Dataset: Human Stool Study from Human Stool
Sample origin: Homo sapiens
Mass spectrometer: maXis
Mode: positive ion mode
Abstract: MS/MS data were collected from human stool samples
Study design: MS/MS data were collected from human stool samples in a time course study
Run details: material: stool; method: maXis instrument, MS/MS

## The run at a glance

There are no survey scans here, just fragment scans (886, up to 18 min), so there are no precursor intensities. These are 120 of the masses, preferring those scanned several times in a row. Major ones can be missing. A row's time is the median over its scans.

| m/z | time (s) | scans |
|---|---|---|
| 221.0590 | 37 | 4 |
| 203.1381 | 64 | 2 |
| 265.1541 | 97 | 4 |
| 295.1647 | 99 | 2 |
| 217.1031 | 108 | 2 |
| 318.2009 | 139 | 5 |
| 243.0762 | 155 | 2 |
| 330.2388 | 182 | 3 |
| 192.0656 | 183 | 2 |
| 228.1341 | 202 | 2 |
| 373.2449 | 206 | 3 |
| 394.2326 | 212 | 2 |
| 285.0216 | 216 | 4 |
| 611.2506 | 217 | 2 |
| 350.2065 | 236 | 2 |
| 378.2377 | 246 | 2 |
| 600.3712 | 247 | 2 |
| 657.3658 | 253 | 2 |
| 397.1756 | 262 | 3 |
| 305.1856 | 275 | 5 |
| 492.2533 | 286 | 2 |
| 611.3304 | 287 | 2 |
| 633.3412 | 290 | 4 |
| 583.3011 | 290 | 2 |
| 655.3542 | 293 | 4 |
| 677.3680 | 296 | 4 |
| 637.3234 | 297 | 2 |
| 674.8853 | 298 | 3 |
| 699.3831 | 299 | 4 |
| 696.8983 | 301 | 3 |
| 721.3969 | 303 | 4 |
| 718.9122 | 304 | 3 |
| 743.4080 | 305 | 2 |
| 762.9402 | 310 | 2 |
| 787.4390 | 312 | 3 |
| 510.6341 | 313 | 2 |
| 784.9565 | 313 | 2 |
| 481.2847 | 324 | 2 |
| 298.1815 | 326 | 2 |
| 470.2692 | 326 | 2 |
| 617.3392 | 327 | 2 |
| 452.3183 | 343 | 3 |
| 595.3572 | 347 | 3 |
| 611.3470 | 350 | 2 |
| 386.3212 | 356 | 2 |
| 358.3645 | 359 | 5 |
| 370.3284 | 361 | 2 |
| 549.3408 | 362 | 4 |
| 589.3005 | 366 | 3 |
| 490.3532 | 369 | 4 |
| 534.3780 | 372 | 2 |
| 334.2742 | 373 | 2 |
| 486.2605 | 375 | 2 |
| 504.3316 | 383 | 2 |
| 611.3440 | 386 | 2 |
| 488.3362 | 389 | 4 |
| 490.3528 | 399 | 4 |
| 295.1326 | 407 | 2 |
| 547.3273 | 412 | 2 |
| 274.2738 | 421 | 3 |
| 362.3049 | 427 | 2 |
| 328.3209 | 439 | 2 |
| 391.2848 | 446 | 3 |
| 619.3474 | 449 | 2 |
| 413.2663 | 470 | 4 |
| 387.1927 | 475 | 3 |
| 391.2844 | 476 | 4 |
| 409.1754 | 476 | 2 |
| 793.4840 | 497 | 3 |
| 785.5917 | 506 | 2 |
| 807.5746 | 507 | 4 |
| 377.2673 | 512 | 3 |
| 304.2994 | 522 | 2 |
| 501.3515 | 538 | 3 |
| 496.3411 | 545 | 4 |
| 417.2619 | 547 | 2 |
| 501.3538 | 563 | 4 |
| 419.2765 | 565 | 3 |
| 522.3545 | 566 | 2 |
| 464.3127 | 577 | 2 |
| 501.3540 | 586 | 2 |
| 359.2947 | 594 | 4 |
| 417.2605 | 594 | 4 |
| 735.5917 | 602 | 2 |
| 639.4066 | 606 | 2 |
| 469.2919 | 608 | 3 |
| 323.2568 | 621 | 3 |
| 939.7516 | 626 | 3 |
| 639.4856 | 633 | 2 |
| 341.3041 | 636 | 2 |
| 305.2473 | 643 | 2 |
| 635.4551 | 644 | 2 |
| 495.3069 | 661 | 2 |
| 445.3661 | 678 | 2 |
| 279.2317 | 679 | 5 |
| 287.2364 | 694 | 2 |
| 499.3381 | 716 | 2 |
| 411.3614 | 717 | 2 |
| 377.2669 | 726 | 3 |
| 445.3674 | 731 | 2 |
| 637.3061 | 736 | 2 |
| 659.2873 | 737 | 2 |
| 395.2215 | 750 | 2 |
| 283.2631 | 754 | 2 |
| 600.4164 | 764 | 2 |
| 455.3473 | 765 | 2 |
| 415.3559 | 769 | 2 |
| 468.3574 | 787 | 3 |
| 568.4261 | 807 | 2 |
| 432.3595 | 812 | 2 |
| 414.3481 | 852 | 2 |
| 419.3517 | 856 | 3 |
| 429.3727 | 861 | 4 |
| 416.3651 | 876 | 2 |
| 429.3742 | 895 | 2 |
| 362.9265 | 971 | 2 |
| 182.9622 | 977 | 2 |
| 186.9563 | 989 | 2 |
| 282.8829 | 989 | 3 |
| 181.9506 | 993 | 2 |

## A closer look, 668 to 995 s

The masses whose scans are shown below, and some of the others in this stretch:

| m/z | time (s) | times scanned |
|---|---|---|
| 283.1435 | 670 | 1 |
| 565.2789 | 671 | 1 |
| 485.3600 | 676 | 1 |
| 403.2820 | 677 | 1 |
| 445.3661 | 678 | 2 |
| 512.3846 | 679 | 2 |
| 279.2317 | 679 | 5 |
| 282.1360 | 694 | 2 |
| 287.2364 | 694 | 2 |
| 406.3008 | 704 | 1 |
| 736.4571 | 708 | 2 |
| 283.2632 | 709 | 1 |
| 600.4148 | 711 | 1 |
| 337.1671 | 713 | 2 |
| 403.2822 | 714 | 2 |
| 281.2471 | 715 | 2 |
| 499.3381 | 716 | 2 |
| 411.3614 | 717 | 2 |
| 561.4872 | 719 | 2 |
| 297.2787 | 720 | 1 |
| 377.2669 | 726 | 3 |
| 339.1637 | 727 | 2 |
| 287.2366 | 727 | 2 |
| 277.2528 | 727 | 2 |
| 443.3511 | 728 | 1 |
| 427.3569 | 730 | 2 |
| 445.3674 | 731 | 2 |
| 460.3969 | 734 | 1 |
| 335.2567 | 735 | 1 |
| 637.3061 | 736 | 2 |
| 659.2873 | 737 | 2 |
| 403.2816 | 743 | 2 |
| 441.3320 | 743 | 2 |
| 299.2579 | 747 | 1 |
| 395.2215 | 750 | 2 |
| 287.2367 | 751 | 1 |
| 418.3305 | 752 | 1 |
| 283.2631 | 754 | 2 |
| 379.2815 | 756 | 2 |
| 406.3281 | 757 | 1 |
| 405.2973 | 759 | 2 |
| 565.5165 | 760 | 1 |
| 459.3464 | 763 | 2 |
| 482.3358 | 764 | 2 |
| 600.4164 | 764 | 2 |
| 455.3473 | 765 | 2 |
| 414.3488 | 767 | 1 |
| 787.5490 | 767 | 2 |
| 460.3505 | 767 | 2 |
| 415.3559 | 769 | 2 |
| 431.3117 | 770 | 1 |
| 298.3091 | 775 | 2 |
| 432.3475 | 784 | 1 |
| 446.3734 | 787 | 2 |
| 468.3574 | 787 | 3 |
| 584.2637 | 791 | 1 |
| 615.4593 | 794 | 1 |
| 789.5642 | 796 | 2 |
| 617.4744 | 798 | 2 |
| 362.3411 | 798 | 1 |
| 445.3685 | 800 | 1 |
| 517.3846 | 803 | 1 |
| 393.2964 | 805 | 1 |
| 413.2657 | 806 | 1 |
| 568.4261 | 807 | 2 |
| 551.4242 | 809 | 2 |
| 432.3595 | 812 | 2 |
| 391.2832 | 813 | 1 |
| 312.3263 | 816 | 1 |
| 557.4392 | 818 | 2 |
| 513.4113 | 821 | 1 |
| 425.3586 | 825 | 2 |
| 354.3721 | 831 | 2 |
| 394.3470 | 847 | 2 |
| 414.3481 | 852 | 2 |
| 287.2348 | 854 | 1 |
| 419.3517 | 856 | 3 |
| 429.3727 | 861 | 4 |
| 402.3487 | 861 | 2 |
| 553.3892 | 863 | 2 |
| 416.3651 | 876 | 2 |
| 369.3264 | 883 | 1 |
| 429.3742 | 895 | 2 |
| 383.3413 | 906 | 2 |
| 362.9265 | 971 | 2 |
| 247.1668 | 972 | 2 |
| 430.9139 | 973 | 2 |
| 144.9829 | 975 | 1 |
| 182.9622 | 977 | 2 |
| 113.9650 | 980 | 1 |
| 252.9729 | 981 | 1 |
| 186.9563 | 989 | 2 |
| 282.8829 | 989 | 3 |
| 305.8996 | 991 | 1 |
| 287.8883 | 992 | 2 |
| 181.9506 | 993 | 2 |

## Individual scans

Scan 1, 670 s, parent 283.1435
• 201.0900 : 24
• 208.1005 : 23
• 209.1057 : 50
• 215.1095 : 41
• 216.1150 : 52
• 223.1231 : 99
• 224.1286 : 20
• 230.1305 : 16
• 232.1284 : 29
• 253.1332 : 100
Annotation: Tentative composition C17H19N2O2+.
Peak assignments: 253.1332 C16H17N2O+ loss of CH2O | 230.1305 C15H18O2+• | 223.1231 C15H15N2+ loss of C2H4O2 | 216.1150 C14H16O2+• | 208.1005 C14H12N2+• | 201.0900 C13H13O2+ loss of C4H6N2

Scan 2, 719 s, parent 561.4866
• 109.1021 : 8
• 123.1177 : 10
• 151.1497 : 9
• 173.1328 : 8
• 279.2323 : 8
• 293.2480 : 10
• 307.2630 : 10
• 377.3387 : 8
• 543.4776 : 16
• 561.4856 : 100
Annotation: Tentative composition C36H65O4+. Class: Fatty Acyls.
Peak assignments: 561.4856 precursor | 543.4776 C36H63O3+ loss of H2O | 307.2630 C20H35O2+ | 293.2480 C19H33O2+ | 279.2323 C18H31O2+ | 173.1328 C13H17+ | 123.1177 C9H15+ | 109.1021 C8H13+

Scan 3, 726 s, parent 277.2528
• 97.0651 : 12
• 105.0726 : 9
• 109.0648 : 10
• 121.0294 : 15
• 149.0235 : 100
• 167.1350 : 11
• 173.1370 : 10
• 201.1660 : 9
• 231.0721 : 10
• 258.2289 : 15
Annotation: Tentative composition C19H33O+. Some main peaks are unassigned, so the spectrum may be mixed.

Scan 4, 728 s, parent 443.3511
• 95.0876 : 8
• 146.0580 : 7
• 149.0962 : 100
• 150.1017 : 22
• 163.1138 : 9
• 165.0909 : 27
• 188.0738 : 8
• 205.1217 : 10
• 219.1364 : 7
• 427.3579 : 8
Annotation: Composition C29H47O3+; not identified further.
Peak assignments: 205.1217 C13H17O2+ | 165.0909 C10H13O2+ | 149.0962 C10H13O+

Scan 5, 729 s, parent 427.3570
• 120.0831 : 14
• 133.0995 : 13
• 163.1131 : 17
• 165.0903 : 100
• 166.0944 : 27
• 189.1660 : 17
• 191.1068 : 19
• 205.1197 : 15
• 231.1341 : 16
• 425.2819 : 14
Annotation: Composition C29H47O2+; not identified further.
Peak assignments: 191.1068 C12H15O2+ | 165.0903 C10H13O2+ | 163.1131 C11H15O+

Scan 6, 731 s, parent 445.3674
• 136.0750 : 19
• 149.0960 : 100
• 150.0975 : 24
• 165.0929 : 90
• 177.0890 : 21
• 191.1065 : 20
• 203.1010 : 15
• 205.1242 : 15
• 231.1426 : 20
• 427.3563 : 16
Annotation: Tentative composition C29H49O3+. Some main peaks are unassigned, so the spectrum may be mixed.

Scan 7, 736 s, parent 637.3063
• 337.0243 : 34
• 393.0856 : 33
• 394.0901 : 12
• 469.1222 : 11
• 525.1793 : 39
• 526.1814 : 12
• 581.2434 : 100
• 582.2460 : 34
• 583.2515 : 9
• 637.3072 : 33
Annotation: Tentative composition C33H51O8P2+.
Possible structures for C33H50O8P2 [M+H]+ (probability): CC(C)(C)c1ccc(OP2(=O)OCC3(CO2)COP(=O)(Oc2ccc(C(C)(C)C)cc2C(C)(C)C)OC3)c(C(C)(C)C)c1 (0.47) | none of these (0.53)
Peak assignments: 637.3072 precursor | 581.2434 C29H43O8P2+ loss of C4H8 | 525.1793 C25H35O8P2+ | 393.0856 C15H23O8P2+

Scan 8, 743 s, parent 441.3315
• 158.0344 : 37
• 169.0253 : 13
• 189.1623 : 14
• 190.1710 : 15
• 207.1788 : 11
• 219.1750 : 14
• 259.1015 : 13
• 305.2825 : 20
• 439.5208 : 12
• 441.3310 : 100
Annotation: Formula: undetermined. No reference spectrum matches.

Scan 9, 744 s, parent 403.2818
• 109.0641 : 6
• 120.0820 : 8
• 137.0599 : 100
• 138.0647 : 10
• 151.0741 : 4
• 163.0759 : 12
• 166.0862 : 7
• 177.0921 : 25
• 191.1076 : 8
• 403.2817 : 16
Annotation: Small ions: 120.0820 C8H10N+. Formula candidates: C20H39N2O6+, score 0.21. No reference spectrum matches.

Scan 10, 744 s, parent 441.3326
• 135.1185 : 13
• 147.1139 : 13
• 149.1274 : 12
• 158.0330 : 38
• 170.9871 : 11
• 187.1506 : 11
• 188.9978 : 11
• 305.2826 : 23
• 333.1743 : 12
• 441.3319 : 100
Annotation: Small ions: 149.1274 C6H17N2O2+. Formula: undetermined. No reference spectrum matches.

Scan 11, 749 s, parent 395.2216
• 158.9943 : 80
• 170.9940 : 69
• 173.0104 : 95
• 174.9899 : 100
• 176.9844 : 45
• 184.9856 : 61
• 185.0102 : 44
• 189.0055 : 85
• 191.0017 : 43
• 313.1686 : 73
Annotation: Likely metal adduct ion. A better scan would help confirm this.

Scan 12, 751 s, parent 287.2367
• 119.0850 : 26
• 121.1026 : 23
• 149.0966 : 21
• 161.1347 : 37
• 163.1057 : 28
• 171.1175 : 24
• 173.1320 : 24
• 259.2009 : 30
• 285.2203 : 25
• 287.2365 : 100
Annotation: Composition C20H31O+; not identified further. Some main peaks are unassigned, so the spectrum may be mixed.

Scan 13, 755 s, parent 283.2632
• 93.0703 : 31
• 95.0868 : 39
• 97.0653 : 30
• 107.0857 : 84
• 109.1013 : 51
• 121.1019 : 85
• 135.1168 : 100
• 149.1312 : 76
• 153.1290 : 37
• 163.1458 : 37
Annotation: C18H35O2+; most likely C18H34O2 as [M+H]+. No structure assigned.
Peak assignments: 135.1168 C10H15+ | 121.1019 C9H13+ | 109.1013 C8H13+ | 107.0857 C8H11+ | 97.0653 C6H9O+ | 95.0868 C7H11+ | 93.0703 C7H9+

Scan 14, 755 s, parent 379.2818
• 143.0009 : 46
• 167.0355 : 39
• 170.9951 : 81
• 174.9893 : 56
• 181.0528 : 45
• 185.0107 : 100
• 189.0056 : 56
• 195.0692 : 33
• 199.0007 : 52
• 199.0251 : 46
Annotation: Tentative composition C23H39O4+. A better scan would help confirm this. Some main peaks are unassigned, so the spectrum may be mixed.

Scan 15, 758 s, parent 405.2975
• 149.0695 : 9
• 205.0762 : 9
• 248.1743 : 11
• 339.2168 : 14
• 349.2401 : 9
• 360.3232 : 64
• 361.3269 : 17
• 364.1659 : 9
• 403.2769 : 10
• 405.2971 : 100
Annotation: Formula: undetermined. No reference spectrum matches.

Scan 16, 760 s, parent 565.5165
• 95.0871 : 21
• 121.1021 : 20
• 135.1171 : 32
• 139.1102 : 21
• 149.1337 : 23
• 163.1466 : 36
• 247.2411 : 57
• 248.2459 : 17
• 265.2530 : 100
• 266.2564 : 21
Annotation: Composition C36H69O4+; not identified further. Class: Fatty Acyls.
Peak assignments: 265.2530 C18H33O+ | 247.2411 C18H31+ | 149.1337 C11H17+ | 135.1171 C10H15+ | 121.1021 C9H13+

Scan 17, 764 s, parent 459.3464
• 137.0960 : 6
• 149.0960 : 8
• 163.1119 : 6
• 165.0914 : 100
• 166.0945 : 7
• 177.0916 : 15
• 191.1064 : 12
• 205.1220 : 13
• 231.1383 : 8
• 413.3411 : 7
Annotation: Composition C29H47O4+; not identified further. Class: Prenol lipids.
Peak assignments: 413.3411 C28H45O2+ loss of CH2O2 | 231.1383 C15H19O2+ | 205.1220 C13H17O2+ | 191.1064 C12H15O2+ | 177.0916 C11H13O2+ | 165.0914 C10H13O2+ | 163.1119 C11H15O+ | 149.0960 C10H13O+ | 137.0960 C9H13O+

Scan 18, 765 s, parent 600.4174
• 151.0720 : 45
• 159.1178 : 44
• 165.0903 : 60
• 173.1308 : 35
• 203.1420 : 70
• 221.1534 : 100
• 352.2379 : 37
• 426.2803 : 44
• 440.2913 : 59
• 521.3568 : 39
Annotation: Small ions: 159.1178 C12H15+. Formula: undetermined. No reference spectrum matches.

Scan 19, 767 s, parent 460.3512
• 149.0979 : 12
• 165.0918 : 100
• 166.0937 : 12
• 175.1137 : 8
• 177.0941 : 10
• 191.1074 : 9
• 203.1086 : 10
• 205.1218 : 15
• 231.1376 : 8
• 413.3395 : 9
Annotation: Tentative composition C29H47O4+. The selected precursor is its M+1 isotope peak.

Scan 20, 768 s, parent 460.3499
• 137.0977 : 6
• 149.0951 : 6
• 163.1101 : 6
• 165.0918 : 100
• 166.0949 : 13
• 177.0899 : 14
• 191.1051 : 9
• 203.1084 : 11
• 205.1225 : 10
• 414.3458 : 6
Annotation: Tentative composition C29H47O4+. The selected precursor is its M+1 isotope peak.

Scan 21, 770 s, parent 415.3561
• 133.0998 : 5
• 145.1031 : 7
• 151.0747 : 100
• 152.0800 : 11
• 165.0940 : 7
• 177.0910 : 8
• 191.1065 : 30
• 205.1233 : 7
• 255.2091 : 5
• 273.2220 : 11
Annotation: Tentative composition C28H47O2+. Class: Prenol lipids.
Possible structures for C28H46O2 [M+H]+ (probability): CC(C)=CCCC(C)CCCC(C)CCCC1(C)CCc2cc(O)c(C)c(C)c2O1 (0.27) | CC(C)=CCCC(C)CCCC(C)CCCC1(C)CCc2c(C)c(O)cc(C)c2O1 (0.13) | none of these (0.60)
Peak assignments: 273.2220 C19H29O+ | 255.2091 C19H27+ | 205.1233 C13H17O2+ | 191.1065 C12H15O2+ | 177.0910 C11H13O2+ | 151.0747 C9H11O2+

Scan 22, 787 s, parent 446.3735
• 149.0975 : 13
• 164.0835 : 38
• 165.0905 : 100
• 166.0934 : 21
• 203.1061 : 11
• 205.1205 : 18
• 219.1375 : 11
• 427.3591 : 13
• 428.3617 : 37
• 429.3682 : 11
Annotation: Tentative composition C29H49O3+. The selected precursor is its M+1 isotope peak.

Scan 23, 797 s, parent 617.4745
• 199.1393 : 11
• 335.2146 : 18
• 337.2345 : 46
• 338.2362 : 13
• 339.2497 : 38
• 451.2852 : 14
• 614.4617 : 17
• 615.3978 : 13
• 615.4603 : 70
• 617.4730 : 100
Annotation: Tentative composition C36H66NaO6+. A better scan would help confirm this.

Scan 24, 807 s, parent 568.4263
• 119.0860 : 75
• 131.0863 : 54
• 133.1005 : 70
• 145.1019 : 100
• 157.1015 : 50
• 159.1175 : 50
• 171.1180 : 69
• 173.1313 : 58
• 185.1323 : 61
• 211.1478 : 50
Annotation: Small ions: 171.1180 C13H15+, 159.1175 C12H15+, 157.1015 C12H13+, 145.1019 C11H13+, 131.0863 C10H11+, 119.0860 C9H11+. Formula candidates: C38H54N3O+, score 0.08. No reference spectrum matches.

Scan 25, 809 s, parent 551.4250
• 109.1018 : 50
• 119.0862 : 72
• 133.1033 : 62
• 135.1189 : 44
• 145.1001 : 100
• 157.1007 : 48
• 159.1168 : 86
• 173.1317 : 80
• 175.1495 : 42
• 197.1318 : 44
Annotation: Composition C40H55O+; not identified further. Class: Prenol lipids.
Peak assignments: 197.1318 C15H17+ | 175.1495 C13H19+ | 173.1317 C13H17+ | 159.1168 C12H15+ | 157.1007 C12H13+ | 145.1001 C11H13+ | 119.0862 C9H11+ | 109.1018 C8H13+

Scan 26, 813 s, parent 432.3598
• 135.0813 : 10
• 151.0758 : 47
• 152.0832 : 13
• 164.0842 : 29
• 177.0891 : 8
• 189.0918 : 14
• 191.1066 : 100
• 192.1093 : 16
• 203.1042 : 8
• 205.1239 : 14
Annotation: Small ions: 135.0813 C9H11O+. Formula: undetermined. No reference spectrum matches.

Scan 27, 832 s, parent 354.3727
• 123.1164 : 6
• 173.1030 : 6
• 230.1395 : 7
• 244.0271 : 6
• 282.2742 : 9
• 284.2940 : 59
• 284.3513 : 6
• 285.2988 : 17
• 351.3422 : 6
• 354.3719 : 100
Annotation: C23H48NO+; most likely C23H47NO as [M+H]+. No structure assigned.
Peak assignments: 354.3719 precursor | 284.2940 C18H38NO+ loss of C5H10 | 123.1164 C9H15+

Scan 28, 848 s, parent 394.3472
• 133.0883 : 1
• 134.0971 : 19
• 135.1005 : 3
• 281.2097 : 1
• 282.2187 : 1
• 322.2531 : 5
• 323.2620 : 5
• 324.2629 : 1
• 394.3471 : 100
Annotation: [M+H]+ of C28H43N, probably DODPA, CC(C)(C)CC(C)(C)c1ccc(Nc2ccc(C(C)(C)CC(C)(C)C)cc2)cc1. Class: Benzene and substituted derivatives.
Possible structures for C28H43N [M+H]+ (probability): DODPA, CC(C)(C)CC(C)(C)c1ccc(Nc2ccc(C(C)(C)CC(C)(C)C)cc2)cc1 (0.71) | CCCCCC(C)(C)c1ccc(Nc2ccc(C(C)(C)CCCCC)cc2)cc1 (0.12) | CCC(C)(C)C(C)(C)c1ccc(Nc2ccc(C(C)(C)C(C)(C)CC)cc2)cc1 (0.04) | none of these (0.13)
Peak assignments: 394.3471 precursor | 323.2620 C23H33N+• | 322.2531 C23H32N+ from *C(C)(C)c1ccc(Nc2ccc(C(C)(C)CC(C)(C)C)cc2)cc1 | 134.0971 C9H12N+

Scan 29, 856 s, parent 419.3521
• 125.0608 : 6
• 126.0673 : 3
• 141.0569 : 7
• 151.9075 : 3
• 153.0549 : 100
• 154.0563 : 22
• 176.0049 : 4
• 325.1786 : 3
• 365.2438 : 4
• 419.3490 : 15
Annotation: Tentative composition C27H47O3+. A better scan would help confirm this.
Peak assignments: 419.3490 precursor | 153.0549 C8H9O3+ | 125.0608 C7H9O2+

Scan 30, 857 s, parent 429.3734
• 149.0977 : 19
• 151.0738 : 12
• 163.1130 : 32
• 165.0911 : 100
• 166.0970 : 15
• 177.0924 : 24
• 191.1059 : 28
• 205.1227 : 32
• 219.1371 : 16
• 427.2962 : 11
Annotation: Tentative composition C29H49O2+. Class: Prenol lipids.
Possible structures for C29H48O2 [M+H]+ (probability): CC(C)=CCCC(C)CCCC(C)CCCC1(C)CCc2c(C)c(O)c(C)c(C)c2O1 (0.38) | C=C(C)C(CCC(C)CCCC(C)C)CCC1(C)CCc2c(C)c(O)c(C)c(C)c2O1 (0.04) | Cc1c(C)c2c(c(C)c1O)CCC(C)(CCCC(C)CCCC(C)CCC1CC1C)O2 (0.04) | none of these (0.54)
Peak assignments: 219.1371 C14H19O2+ | 205.1227 C13H17O2+ | 191.1059 C12H15O2+ | 177.0924 C11H13O2+ | 165.0911 C10H13O2+ | 163.1130 C11H15O+

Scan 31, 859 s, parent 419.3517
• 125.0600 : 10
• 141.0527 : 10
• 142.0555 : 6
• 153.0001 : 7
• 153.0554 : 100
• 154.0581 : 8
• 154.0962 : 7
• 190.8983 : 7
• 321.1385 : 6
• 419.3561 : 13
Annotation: Tentative composition C27H47O3+.
Peak assignments: 419.3561 precursor | 153.0554 C8H9O3+ | 125.0600 C7H9O2+

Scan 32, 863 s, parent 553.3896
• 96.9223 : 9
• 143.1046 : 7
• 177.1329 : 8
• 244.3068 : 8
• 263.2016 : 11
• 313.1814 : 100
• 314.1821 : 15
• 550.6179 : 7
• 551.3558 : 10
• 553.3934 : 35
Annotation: [M+Na]+ of C33H54O5; a weak lead is vitamin e succinate, Cc1c(C)c2c(c(C)c1OC(=O)CCC(=O)O)CCC(C)(CCCC(C)CCCC(C)CCCC(C)C)O2 or something close to it. A better scan would help confirm this.
Peak assignments: 553.3934 precursor | 313.1814 C20H25O3+ | 263.2016 C17H27O2+

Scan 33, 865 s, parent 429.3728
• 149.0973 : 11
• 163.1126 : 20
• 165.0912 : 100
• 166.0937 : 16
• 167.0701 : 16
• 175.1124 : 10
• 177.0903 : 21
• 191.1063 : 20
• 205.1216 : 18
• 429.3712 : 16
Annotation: Composition C29H49O2+; not identified further. Class: Prenol lipids.
Possible structures (probability): Cc1c(C)c2c(c(C)c1O)C=CC(C)(CCCC(C)CCCC(C)CCCC(C)C)O2 as [M+H]+ (0.12) | Tocopherylquinone, CC1=C(C)C(=O)C(CCC(C)(O)CCCC(C)CCCC(C)CCCC(C)C)=C(C)C1=O as [M+H-H2O]+ (0.09) | Cc1c(C)c2c(c(C)c1O)CCC(C)(CCCC(C)CCCC(C)CCCC(C)(C)O)O2 as [M+H-H2O]+ (0.04) | 13-hydroxy-alpha-tocopherol, Cc1c(C)c2c(c(C)c1O)CCC(C)(CCCC(C)CCCC(C)CCCC(C)CO)O2 as [M+H-H2O]+ (0.03) | none of these (0.72)
Peak assignments: 429.3712 precursor | 205.1216 C13H17O2+ | 191.1063 C12H15O2+ | 177.0903 C11H13O2+ | 175.1124 C12H15O+ | 165.0912 C10H13O2+ | 163.1126 C11H15O+ | 149.0973 C10H13O+

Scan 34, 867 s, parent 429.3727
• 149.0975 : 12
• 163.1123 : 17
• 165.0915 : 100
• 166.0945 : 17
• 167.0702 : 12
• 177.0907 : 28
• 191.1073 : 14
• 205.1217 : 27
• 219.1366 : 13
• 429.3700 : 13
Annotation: C29H49O2+; most likely C29H48O2 as [M+H]+. No structure assigned. Class: Prenol lipids.
Peak assignments: 429.3700 precursor | 219.1366 C14H19O2+ | 205.1217 C13H17O2+ | 191.1073 C12H15O2+ | 177.0907 C11H13O2+ | 165.0915 C10H13O2+ | 163.1123 C11H15O+

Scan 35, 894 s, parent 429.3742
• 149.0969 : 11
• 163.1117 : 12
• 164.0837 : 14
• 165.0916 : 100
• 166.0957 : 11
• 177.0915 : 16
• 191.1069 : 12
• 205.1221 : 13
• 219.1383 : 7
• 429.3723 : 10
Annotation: C29H49O2+; most likely C29H48O2 as [M+H]+. No structure assigned. Class: Prenol lipids.
Peak assignments: 429.3723 precursor | 219.1383 C14H19O2+ | 205.1221 C13H17O2+ | 191.1069 C12H15O2+ | 177.0915 C11H13O2+ | 165.0916 C10H13O2+ | 164.0837 C10H12O2+• | 163.1117 C11H15O+ | 149.0969 C10H13O+

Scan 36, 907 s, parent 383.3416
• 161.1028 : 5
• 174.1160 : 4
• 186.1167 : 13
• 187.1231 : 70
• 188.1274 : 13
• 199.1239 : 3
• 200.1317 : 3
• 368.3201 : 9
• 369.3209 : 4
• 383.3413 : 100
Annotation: Tentative composition C26H43N2+.
Peak assignments: 383.3413 precursor | 368.3201 C25H40N2+• | 199.1239 C13H15N2+ | 187.1231 C12H15N2+ | 186.1167 C12H14N2+•

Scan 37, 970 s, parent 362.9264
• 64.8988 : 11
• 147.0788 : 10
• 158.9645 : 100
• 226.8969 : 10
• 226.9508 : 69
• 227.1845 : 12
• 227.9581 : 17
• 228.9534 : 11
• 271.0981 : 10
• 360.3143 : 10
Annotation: Tentative composition C11H6Cl3N4O2S+.

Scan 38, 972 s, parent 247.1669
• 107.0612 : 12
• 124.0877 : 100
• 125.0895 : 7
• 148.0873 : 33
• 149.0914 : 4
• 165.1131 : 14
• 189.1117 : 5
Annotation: Tentative composition C12H19N6+.
Peak assignments: 165.1131 C8H13N4+ loss of C4H6N2 | 148.0873 C8H10N3+ loss of C4H9N3 | 124.0877 C6H10N3+ | 107.0612 C6H7N2+

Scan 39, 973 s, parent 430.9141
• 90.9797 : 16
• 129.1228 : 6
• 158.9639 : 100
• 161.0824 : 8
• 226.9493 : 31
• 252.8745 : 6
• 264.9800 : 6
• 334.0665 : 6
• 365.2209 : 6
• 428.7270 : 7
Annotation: Likely salt cluster ion. A better scan would help confirm this.

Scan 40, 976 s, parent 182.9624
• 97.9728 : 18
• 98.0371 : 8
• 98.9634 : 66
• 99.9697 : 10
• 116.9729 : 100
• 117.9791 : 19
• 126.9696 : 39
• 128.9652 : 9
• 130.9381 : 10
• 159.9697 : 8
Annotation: Likely inorganic or metal-containing ion. A better scan would help confirm this.

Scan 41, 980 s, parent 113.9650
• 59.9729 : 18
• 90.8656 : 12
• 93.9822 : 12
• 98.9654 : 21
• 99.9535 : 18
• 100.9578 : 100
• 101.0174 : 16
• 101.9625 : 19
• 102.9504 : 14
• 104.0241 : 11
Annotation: Likely inorganic or metal-containing ion. A better scan would help confirm this.

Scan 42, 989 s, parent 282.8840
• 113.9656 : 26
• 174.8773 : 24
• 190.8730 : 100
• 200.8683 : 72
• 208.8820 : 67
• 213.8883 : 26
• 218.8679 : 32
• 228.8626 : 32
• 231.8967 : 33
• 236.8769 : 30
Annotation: Likely inorganic or metal-containing ion.

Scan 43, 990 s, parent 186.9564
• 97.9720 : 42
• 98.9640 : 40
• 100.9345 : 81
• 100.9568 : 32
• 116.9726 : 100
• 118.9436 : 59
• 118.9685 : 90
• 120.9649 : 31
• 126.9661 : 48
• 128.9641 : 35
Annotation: Likely inorganic or metal-containing ion. A better scan would help confirm this.

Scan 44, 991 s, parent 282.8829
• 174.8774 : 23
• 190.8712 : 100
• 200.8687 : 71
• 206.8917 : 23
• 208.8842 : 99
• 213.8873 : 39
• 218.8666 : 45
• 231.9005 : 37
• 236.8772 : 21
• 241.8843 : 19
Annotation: Likely inorganic or metal-containing ion.

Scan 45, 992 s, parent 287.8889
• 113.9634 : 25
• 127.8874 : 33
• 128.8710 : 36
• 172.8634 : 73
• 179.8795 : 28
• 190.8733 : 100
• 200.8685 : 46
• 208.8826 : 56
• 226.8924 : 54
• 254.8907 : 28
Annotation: Likely inorganic or metal-containing ion. A better scan would help confirm this.

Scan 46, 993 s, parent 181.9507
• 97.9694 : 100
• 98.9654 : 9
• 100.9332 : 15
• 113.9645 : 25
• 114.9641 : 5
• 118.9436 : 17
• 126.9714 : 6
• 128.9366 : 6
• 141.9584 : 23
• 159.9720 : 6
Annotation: Likely inorganic or metal-containing ion.

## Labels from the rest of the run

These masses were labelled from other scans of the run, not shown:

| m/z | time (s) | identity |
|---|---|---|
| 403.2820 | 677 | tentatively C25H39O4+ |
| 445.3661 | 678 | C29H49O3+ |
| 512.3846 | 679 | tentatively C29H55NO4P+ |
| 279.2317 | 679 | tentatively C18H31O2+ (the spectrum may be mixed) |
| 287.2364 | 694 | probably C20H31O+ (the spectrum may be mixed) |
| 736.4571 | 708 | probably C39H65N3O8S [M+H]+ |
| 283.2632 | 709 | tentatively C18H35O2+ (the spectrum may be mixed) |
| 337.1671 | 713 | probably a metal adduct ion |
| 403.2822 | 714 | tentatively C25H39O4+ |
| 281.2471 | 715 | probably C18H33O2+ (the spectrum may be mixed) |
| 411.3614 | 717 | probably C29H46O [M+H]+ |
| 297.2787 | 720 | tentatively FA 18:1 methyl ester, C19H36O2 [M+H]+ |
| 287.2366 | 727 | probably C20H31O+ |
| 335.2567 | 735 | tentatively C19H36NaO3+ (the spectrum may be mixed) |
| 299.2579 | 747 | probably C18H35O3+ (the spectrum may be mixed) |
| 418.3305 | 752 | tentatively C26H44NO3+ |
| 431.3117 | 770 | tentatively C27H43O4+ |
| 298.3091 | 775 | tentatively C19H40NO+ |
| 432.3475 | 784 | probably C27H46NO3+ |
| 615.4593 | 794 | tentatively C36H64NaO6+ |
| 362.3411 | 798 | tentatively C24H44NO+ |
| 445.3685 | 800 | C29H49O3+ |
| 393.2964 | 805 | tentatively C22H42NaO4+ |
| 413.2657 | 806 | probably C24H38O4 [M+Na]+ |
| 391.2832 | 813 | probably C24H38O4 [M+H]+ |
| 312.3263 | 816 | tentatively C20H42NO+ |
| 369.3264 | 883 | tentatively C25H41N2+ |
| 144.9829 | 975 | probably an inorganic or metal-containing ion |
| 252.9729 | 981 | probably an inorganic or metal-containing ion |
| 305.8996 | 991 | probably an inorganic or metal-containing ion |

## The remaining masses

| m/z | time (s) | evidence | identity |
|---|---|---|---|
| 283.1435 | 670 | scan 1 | tentatively C17H19N2O2+ |
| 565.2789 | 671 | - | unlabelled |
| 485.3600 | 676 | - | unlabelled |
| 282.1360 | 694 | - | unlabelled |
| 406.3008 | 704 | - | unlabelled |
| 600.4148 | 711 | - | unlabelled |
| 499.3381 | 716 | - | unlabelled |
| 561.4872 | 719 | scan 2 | tentatively C36H65O4+ |
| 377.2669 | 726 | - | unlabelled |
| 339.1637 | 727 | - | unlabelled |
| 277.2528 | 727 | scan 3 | tentatively C19H33O+ (the spectrum may be mixed) |
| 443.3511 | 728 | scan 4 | C29H47O3+ |
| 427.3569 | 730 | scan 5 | C29H47O2+ |
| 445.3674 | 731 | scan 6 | tentatively C29H49O3+ (the spectrum may be mixed) |
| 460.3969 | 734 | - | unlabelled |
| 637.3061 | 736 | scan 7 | tentatively C33H51O8P2+ |
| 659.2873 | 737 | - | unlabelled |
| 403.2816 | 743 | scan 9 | unlabelled |
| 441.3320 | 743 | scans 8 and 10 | unlabelled |
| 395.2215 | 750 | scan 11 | probably a metal adduct ion |
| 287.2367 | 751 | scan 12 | probably C20H31O+ (the spectrum may be mixed) |
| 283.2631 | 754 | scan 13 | probably C18H34O2 [M+H]+ |
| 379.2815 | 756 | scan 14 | tentatively C23H39O4+ (the spectrum may be mixed) |
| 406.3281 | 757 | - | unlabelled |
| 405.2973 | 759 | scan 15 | unlabelled |
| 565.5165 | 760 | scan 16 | C36H69O4+ |
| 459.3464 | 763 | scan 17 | C29H47O4+ |
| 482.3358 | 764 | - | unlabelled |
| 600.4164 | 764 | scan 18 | unlabelled |
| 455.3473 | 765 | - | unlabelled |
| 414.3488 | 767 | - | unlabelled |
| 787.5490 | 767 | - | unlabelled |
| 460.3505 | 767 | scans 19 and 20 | perhaps an isotope peak of C29H47O4+ |
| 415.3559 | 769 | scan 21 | tentatively C28H47O2+ |
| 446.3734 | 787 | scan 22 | perhaps an isotope peak of C29H49O3+ |
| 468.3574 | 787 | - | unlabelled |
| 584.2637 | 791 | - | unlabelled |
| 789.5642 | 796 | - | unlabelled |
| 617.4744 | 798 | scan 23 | tentatively C36H66NaO6+ |
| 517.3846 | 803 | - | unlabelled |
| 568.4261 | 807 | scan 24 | unlabelled |
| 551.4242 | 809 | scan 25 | C40H55O+ |
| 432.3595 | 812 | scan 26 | unlabelled |
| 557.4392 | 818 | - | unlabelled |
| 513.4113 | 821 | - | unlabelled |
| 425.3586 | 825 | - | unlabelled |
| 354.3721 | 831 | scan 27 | probably C23H47NO [M+H]+ |
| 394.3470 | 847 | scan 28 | likely DODPA, C28H43N [M+H]+, usually a lab contaminant |
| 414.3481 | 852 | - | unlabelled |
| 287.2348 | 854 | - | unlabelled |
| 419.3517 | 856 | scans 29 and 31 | tentatively C27H47O3+ |
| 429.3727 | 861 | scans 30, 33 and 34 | probably C29H48O2 [M+H]+ |
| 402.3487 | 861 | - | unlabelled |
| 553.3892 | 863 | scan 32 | tentatively vitamin e succinate or an isomer, C33H54O5 [M+Na]+ |
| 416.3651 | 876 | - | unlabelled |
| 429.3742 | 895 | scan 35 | probably C29H48O2 [M+H]+ |
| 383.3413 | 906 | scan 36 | tentatively C26H43N2+ |
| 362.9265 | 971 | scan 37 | tentatively C11H6Cl3N4O2S+ |
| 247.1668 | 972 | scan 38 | tentatively C12H19N6+ |
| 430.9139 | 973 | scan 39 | probably a salt cluster ion |
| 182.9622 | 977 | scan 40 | probably an inorganic or metal-containing ion |
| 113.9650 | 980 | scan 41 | probably an inorganic or metal-containing ion |
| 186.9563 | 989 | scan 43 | probably an inorganic or metal-containing ion |
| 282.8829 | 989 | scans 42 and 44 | probably an inorganic or metal-containing ion |
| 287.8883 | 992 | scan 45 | probably an inorganic or metal-containing ion |
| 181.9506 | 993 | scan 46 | probably an inorganic or metal-containing ion |